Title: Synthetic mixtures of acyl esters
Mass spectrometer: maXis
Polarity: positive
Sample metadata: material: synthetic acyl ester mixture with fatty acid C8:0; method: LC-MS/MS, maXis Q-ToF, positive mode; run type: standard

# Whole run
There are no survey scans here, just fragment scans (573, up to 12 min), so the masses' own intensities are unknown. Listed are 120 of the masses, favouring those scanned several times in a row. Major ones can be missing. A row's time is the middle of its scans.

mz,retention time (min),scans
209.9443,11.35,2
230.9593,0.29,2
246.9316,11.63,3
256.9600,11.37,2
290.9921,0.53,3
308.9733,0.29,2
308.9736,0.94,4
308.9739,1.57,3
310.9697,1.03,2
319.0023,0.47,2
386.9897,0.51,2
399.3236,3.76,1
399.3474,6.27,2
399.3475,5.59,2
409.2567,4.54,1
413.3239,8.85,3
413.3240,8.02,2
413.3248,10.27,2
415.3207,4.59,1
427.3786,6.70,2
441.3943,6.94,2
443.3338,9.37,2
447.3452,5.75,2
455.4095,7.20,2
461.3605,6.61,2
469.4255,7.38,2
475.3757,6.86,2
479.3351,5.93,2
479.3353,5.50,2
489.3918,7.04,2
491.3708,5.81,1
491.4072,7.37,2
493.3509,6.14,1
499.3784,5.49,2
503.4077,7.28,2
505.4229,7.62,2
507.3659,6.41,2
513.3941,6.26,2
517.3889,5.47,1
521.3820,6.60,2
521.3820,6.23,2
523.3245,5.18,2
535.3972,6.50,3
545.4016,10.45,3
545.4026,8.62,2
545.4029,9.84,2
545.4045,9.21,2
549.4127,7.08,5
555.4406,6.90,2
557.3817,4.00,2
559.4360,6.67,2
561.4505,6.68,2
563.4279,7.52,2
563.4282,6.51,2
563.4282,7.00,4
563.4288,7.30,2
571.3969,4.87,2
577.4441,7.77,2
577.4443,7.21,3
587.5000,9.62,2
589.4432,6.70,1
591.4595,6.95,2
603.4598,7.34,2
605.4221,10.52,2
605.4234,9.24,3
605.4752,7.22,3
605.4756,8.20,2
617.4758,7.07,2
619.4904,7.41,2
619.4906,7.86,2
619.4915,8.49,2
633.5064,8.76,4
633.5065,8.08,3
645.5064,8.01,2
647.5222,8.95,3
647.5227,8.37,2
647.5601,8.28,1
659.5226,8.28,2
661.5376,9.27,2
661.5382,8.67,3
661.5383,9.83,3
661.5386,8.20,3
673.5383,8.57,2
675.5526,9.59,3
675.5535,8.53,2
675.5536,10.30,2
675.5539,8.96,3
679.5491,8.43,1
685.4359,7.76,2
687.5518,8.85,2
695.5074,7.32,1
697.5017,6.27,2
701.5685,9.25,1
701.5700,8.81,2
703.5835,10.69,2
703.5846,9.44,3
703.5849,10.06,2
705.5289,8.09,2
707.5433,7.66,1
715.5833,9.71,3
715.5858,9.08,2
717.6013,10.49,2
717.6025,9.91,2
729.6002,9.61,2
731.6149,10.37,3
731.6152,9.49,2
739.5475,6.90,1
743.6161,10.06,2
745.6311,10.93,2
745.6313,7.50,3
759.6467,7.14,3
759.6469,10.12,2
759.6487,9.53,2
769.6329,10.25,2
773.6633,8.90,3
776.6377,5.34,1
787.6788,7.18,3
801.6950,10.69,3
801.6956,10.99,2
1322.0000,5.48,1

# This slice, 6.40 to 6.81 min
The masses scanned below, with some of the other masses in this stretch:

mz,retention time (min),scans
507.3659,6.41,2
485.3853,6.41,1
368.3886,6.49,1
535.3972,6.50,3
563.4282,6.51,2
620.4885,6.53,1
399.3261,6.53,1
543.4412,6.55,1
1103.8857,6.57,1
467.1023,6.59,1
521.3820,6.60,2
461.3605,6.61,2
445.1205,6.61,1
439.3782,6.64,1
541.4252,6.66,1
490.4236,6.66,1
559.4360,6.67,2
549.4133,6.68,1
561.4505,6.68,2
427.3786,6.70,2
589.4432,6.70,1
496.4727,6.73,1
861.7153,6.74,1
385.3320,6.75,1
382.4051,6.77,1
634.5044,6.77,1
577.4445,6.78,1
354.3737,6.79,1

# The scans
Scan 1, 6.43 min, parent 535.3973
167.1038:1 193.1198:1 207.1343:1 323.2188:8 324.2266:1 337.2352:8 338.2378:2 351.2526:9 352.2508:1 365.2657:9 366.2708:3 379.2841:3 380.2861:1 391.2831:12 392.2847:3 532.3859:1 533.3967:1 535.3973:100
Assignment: Best ion formula, uncertain: C30H56NaO6+.
Annotated peaks: m/z 167.1038 C8H16NaO2+ | m/z 193.1198 C10H18NaO2+ | m/z 323.2188 C17H32NaO4+ | m/z 337.2352 C18H34NaO4+ (C12H22O2 lost) | m/z 351.2526 C21H35O4+ | m/z 365.2657 C20H38NaO4+ (C10H18O2 lost) | m/z 379.2841 C23H39O4+ | m/z 391.2831 C22H40NaO4+ (C8H16O2 lost) | m/z 535.3973 precursor

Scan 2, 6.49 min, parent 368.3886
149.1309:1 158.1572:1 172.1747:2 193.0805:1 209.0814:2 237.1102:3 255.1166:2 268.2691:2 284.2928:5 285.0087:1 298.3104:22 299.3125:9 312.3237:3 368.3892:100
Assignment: Likely formula C24H49NO ([M+H]+, ion C24H50NO+). Class: Fatty Acyls. This scan alone may not settle the call.
Annotated peaks: m/z 298.3104 C19H40NO+ (C5H10 lost) | m/z 368.3892 precursor

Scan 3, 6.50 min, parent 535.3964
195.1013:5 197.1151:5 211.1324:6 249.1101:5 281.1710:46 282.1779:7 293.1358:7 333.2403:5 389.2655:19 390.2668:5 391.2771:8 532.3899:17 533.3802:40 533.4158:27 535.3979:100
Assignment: Best ion formula, uncertain: C30H56NaO6+. This scan alone may not settle the call.

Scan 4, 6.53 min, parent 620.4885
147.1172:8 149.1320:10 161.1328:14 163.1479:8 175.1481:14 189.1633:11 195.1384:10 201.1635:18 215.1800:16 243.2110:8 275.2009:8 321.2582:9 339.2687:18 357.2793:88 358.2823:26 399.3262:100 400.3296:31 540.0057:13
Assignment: Best ion formula, uncertain: C37H66NO6+.
Annotated peaks: m/z 147.1172 C11H15+ | m/z 149.1320 C11H17+ | m/z 161.1328 C12H17+ | m/z 163.1479 C12H19+ | m/z 175.1481 C13H19+ | m/z 189.1633 C14H21+ | m/z 195.1384 C12H19O2+ | m/z 201.1635 C15H21+ | m/z 215.1800 C16H23+ | m/z 243.2110 C18H27+ | m/z 275.2009 C18H27O2+ | m/z 321.2582 C24H33+ | m/z 339.2687 C24H35O+ | m/z 357.2793 C24H37O2+ | m/z 399.3262 C27H43O2+

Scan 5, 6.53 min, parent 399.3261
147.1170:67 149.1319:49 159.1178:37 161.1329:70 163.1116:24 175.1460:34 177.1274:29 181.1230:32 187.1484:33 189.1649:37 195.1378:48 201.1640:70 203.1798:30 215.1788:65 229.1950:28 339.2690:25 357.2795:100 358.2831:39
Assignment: Best ion formula, uncertain: C27H43O2+. Class: Steroids and steroid derivatives.
Chance of each structure for C27H46O4 [M+H-2H2O]+: CC(C)OC(=O)CCC(C)C1CCC2C3C(O)CC4CC(O)CCC4(C)C3CCC12C, p=8% | CC(C)OC(=O)CCC(C)C1CCC2C3CC(O)C4CC(O)CCC4(C)C3CCC12C (in silico), p=6% | CC(C)OC1CC2CC(O)CCC2(C)C2CCC3(C)C(C(C)CCC(=O)O)CCC3C12, p=5% | CC(C)OC1CCC2(C)C(C1)CC(O)C1C2CCC2(C)C(C(C)CCC(=O)O)CCC12, p=4% | none of these, p=77%
Annotated peaks: m/z 147.1170 C11H15+ | m/z 149.1319 C11H17+ | m/z 161.1329 C12H17+ | m/z 163.1116 C11H15O+ | m/z 177.1274 C12H17O+ | m/z 181.1230 C11H17O2+ | m/z 187.1484 C14H19+ | m/z 195.1378 C12H19O2+ | m/z 201.1640 C15H21+ (C12H22O2 lost) | m/z 203.1798 C15H23+ (C12H20O2 lost) | m/z 215.1788 C16H23+ (C11H20O2 lost) | m/z 229.1950 C17H25+ (C10H18O2 lost) | m/z 339.2690 C24H35O+ (C3H8O lost) | m/z 357.2795 C24H37O2+ (C3H6 lost)

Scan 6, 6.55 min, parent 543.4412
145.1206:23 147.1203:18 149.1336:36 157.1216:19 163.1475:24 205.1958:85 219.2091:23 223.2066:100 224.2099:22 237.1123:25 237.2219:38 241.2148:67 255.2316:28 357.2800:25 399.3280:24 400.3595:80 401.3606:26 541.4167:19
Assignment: Ion formula C35H59O4+; adduct and structure open.

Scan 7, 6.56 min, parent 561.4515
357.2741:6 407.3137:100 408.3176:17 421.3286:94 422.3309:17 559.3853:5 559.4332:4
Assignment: Best ion formula, uncertain: C35H61O5+.

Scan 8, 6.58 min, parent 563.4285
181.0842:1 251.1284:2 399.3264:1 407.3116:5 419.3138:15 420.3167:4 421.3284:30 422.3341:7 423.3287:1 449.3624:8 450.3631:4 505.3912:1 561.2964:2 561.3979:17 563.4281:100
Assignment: Best ion formula, uncertain: C32H60NaO6+. This scan alone may not settle the call.
Annotated peaks: m/z 181.0842 C8H14NaO3+ | m/z 251.1284 C14H19O4+ | m/z 407.3116 C23H44NaO4+ (C9H16O2 lost) | m/z 419.3138 C24H44NaO4+ (C8H16O2 lost) | m/z 421.3284 C24H46NaO4+ (C8H14O2 lost) | m/z 449.3624 C28H49O4+ | m/z 563.4281 precursor

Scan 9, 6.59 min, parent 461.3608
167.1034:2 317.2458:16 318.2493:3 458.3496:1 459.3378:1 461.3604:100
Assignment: Best ion formula, uncertain: C27H50NaO4+.
Annotated peaks: m/z 167.1034 C8H16NaO2+ | m/z 317.2458 C19H34NaO2+ (C8H16O2 lost) | m/z 461.3604 precursor

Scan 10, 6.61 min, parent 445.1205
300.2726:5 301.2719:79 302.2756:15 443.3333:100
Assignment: Reads as magnesium adduct ion (MgC18H21N4O8+). This scan alone may not settle the call.

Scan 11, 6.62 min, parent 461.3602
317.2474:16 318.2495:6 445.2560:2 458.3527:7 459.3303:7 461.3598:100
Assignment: Best ion formula, uncertain: C27H50NaO4+. This scan alone may not settle the call.

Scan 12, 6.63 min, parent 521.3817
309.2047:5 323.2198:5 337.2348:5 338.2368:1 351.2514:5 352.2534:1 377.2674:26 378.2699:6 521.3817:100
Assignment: Likely formula C29H54O6 ([M+Na]+, ion C29H54NaO6+).
Annotated peaks: m/z 309.2047 C16H30NaO4+ | m/z 323.2198 C17H32NaO4+ (C12H22O2 lost) | m/z 337.2348 C18H34NaO4+ (C11H20O2 lost) | m/z 351.2514 C19H36NaO4+ (C10H18O2 lost) | m/z 377.2674 C21H38NaO4+ (C8H16O2 lost) | m/z 521.3817 precursor

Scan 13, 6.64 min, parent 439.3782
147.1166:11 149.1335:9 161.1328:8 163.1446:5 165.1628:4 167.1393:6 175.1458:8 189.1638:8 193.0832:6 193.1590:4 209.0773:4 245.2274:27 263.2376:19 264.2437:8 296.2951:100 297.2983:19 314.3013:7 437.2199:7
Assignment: Likely formula C27H50O4 ([M+H]+, ion C27H51O4+). Some main peaks are unassigned, so the spectrum may be mixed.

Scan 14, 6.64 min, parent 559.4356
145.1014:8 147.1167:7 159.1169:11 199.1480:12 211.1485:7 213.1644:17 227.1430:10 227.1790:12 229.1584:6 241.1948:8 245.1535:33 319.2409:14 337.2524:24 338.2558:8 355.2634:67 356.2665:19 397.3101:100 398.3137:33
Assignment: Ion formula C35H59O5+; adduct and structure open. Class: Steroids and steroid derivatives.
Annotated peaks: m/z 145.1014 C11H13+ | m/z 147.1167 C11H15+ | m/z 159.1169 C12H15+ | m/z 199.1480 C15H19+ | m/z 211.1485 C16H19+ | m/z 213.1644 C16H21+ | m/z 227.1430 C16H19O+ | m/z 227.1790 C17H23+ | m/z 229.1584 C16H21O+ | m/z 241.1948 C18H25+ | m/z 245.1535 C16H21O2+ | m/z 355.2634 C24H35O2+ | m/z 397.3101 C27H41O2+ (C8H18O3 lost)

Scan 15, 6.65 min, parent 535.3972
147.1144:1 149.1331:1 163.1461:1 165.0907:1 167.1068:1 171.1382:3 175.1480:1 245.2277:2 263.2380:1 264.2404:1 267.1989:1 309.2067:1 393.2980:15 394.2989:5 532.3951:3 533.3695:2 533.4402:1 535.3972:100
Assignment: Best ion formula, uncertain: C30H56NaO6+.
Annotated peaks: m/z 149.1331 C11H17+ | m/z 165.0907 C10H13O2+ | m/z 167.1068 C10H15O2+ | m/z 171.1382 C10H19O2+ | m/z 175.1480 C13H19+ | m/z 309.2067 C18H29O4+ | m/z 393.2980 C22H42NaO4+ (C8H14O2 lost) | m/z 535.3972 precursor

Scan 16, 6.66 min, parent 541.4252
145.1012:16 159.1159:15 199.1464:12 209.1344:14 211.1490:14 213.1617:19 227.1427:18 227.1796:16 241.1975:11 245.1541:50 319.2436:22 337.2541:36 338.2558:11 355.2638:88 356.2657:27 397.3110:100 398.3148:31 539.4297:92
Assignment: Best ion formula, uncertain: C35H57O4+.
Annotated peaks: m/z 145.1012 C11H13+ | m/z 159.1159 C12H15+ | m/z 211.1490 C16H19+ | m/z 227.1427 C16H19O+ | m/z 227.1796 C17H23+ | m/z 245.1541 C16H21O2+ | m/z 355.2638 C24H35O2+ (C11H22O2 lost) | m/z 397.3110 C27H41O2+ (C8H16O2 lost)

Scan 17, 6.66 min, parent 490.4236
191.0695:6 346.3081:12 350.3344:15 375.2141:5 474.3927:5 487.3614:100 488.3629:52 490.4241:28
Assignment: Ion formula C29H57NNaO3+; adduct and structure open. Another ion of the same compound would help confirm this. Some main peaks are unassigned, so the spectrum may be mixed.

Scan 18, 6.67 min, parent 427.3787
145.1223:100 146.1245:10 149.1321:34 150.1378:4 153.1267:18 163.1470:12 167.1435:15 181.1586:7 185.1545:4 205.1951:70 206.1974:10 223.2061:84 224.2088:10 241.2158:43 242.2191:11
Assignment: Likely formula C26H50O4 ([M+H]+, ion C26H51O4+). Class: Fatty Acyls.
Chance of each structure for C26H50O4 [M+H]+: 12-octanoyloxyoctadecanoic acid, CCCCCCCC(=O)OC(CCCCCC)CCCCCCCCCCC(=O)O, p=7% | CCCCCCCCCCCCCCCC(CC(=O)O)OC(=O)CCCCCCC (in silico), p=5% | none of these, p=88%
Annotated peaks: m/z 145.1223 C8H17O2+ | m/z 149.1321 C11H17+ | m/z 153.1267 C10H17O+ | m/z 167.1435 C11H19O+ | m/z 181.1586 C12H21O+ | m/z 185.1545 C11H21O2+ | m/z 205.1951 C15H25+ | m/z 223.2061 C15H27O+ | m/z 241.2158 C15H29O2+ (C11H22O2 lost)

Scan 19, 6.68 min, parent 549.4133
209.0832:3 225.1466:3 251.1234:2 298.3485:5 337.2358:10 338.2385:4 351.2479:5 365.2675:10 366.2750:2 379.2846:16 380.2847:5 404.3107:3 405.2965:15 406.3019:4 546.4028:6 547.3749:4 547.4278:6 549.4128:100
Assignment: Best ion formula, uncertain: C31H58NaO6+.
Annotated peaks: m/z 225.1466 C11H22NaO3+ | m/z 337.2358 C18H34NaO4+ | m/z 365.2675 C22H37O4+ | m/z 379.2846 C23H39O4+ | m/z 405.2965 C23H42NaO4+ (C8H16O2 lost) | m/z 549.4128 precursor

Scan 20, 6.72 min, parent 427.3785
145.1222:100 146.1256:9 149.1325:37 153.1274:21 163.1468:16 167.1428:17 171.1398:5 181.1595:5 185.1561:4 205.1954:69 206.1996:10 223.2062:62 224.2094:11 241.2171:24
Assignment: Likely formula C26H50O4 ([M+H]+, ion C26H51O4+). Class: Fatty Acyls.
Chance of each structure for C26H50O4 [M+H]+: 12-octanoyloxyoctadecanoic acid, CCCCCCCC(=O)OC(CCCCCC)CCCCCCCCCCC(=O)O, p=7% | CCCCCCCCCCCCCCCC(CC(=O)O)OC(=O)CCCCCCC (in silico), p=5% | none of these, p=88%
Annotated peaks: m/z 145.1222 C8H17O2+ | m/z 149.1325 C11H17+ | m/z 153.1274 C10H17O+ | m/z 167.1428 C11H19O+ | m/z 181.1595 C12H21O+ | m/z 205.1954 C15H25+ | m/z 223.2062 C15H27O+ | m/z 241.2171 C15H29O2+ (C11H22O2 lost)

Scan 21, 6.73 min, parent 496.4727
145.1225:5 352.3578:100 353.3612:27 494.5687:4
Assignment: Best ion formula, uncertain: C31H62NO3+.
Annotated peaks: m/z 145.1225 C8H17O2+ | m/z 352.3578 C23H46NO+ (C8H16O2 lost)

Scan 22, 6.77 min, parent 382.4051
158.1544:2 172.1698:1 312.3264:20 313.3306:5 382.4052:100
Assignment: [M+H]+ of C25H51NO; probably amylamine-C20:0, CCCCCCCCCCCCCCCCCCCC(=O)NCCCCC or a near isomer. Class: Fatty Acyls.
Chance of each structure for C25H51NO [M+H]+: amylamine-C20:0, CCCCCCCCCCCCCCCCCCCC(=O)NCCCCC, p=23% | CCCCCCCCCCCCCCCCCCCC(=O)NCC(C)CC (in silico), p=5% | CCCCCCCCCCCCCCCCCCCC(=O)NCCC(C)C (in silico), p=3% | none of these, p=69%
Annotated peaks: m/z 158.1544 C9H20NO+ | m/z 172.1698 C10H22NO+ | m/z 312.3264 C20H42NO+ (C5H10 lost) | m/z 382.4052 precursor

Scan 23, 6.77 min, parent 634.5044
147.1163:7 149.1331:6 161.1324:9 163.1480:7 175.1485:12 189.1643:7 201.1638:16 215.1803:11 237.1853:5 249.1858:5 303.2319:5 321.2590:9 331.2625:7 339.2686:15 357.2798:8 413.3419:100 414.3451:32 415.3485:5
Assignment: Best ion formula, uncertain: C38H68NO6+.
Annotated peaks: m/z 147.1163 C11H15+ | m/z 149.1331 C11H17+ | m/z 161.1324 C12H17+ | m/z 163.1480 C12H19+ | m/z 175.1485 C13H19+ | m/z 189.1643 C14H21+ | m/z 201.1638 C15H21+ | m/z 215.1803 C16H23+ | m/z 237.1853 C15H25O2+ | m/z 249.1858 C16H25O2+ | m/z 303.2319 C20H31O2+ | m/z 331.2625 C22H35O2+ | m/z 339.2686 C24H35O+ | m/z 357.2798 C24H37O2+ | m/z 413.3419 C28H45O2+

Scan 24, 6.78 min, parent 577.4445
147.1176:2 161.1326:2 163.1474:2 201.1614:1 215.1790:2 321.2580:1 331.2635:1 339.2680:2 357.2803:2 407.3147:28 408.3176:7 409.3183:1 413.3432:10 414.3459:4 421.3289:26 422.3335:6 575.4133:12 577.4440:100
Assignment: Best ion formula, uncertain: C33H62NaO6+.
Annotated peaks: m/z 147.1176 C11H15+ | m/z 161.1326 C12H17+ | m/z 163.1474 C12H19+ | m/z 215.1790 C16H23+ | m/z 407.3147 C25H43O4+ | m/z 421.3289 C24H46NaO4+ (C9H16O2 lost) | m/z 577.4440 precursor

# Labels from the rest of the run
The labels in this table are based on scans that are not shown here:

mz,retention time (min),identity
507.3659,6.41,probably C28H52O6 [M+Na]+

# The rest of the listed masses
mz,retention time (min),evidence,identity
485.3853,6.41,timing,probably [M+H]+ of the molecule that gives 507.3659 (C28H52O6)
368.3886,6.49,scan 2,probably C24H49NO [M+H]+
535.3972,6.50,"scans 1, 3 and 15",tentatively C30H56NaO6+
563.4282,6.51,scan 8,tentatively C32H60NaO6+
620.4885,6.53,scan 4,tentatively C37H66NO6+
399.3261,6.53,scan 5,tentatively C27H43O2+
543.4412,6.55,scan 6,probably C35H59O4+
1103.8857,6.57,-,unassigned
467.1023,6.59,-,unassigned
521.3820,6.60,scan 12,probably C29H54O6 [M+Na]+
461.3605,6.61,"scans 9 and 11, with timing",probably [M+Na]+ of the molecule that gives 439.3782 (C27H50O4)
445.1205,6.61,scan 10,probably a magnesium adduct ion
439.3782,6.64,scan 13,probably C27H50O4 [M+H]+ (the spectrum may be mixed)
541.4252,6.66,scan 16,tentatively C35H57O4+
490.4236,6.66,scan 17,probably C29H57NNaO3+ (the spectrum may be mixed)
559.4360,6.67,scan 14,C35H59O5+
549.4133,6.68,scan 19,tentatively C31H58NaO6+
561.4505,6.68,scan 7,tentatively C35H61O5+
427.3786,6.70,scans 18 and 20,probably C26H50O4 [M+H]+
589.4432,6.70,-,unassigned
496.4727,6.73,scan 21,tentatively C31H62NO3+
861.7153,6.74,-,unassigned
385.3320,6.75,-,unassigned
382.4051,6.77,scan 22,"likely amylamine-C20:0 or an isomer, C25H51NO [M+H]+"
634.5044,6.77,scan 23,tentatively C38H68NO6+
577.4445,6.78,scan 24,tentatively C33H62NaO6+
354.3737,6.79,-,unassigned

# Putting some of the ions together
- At 6.41 min, 2 masses probably come from one molecule, C28H52O6: 507.3659 [M+Na]+ and 485.3853 [M+H]+.
- At 6.64 min, 2 masses probably come from one molecule, C27H50O4: 439.3782 [M+H]+ and 461.3605 [M+Na]+.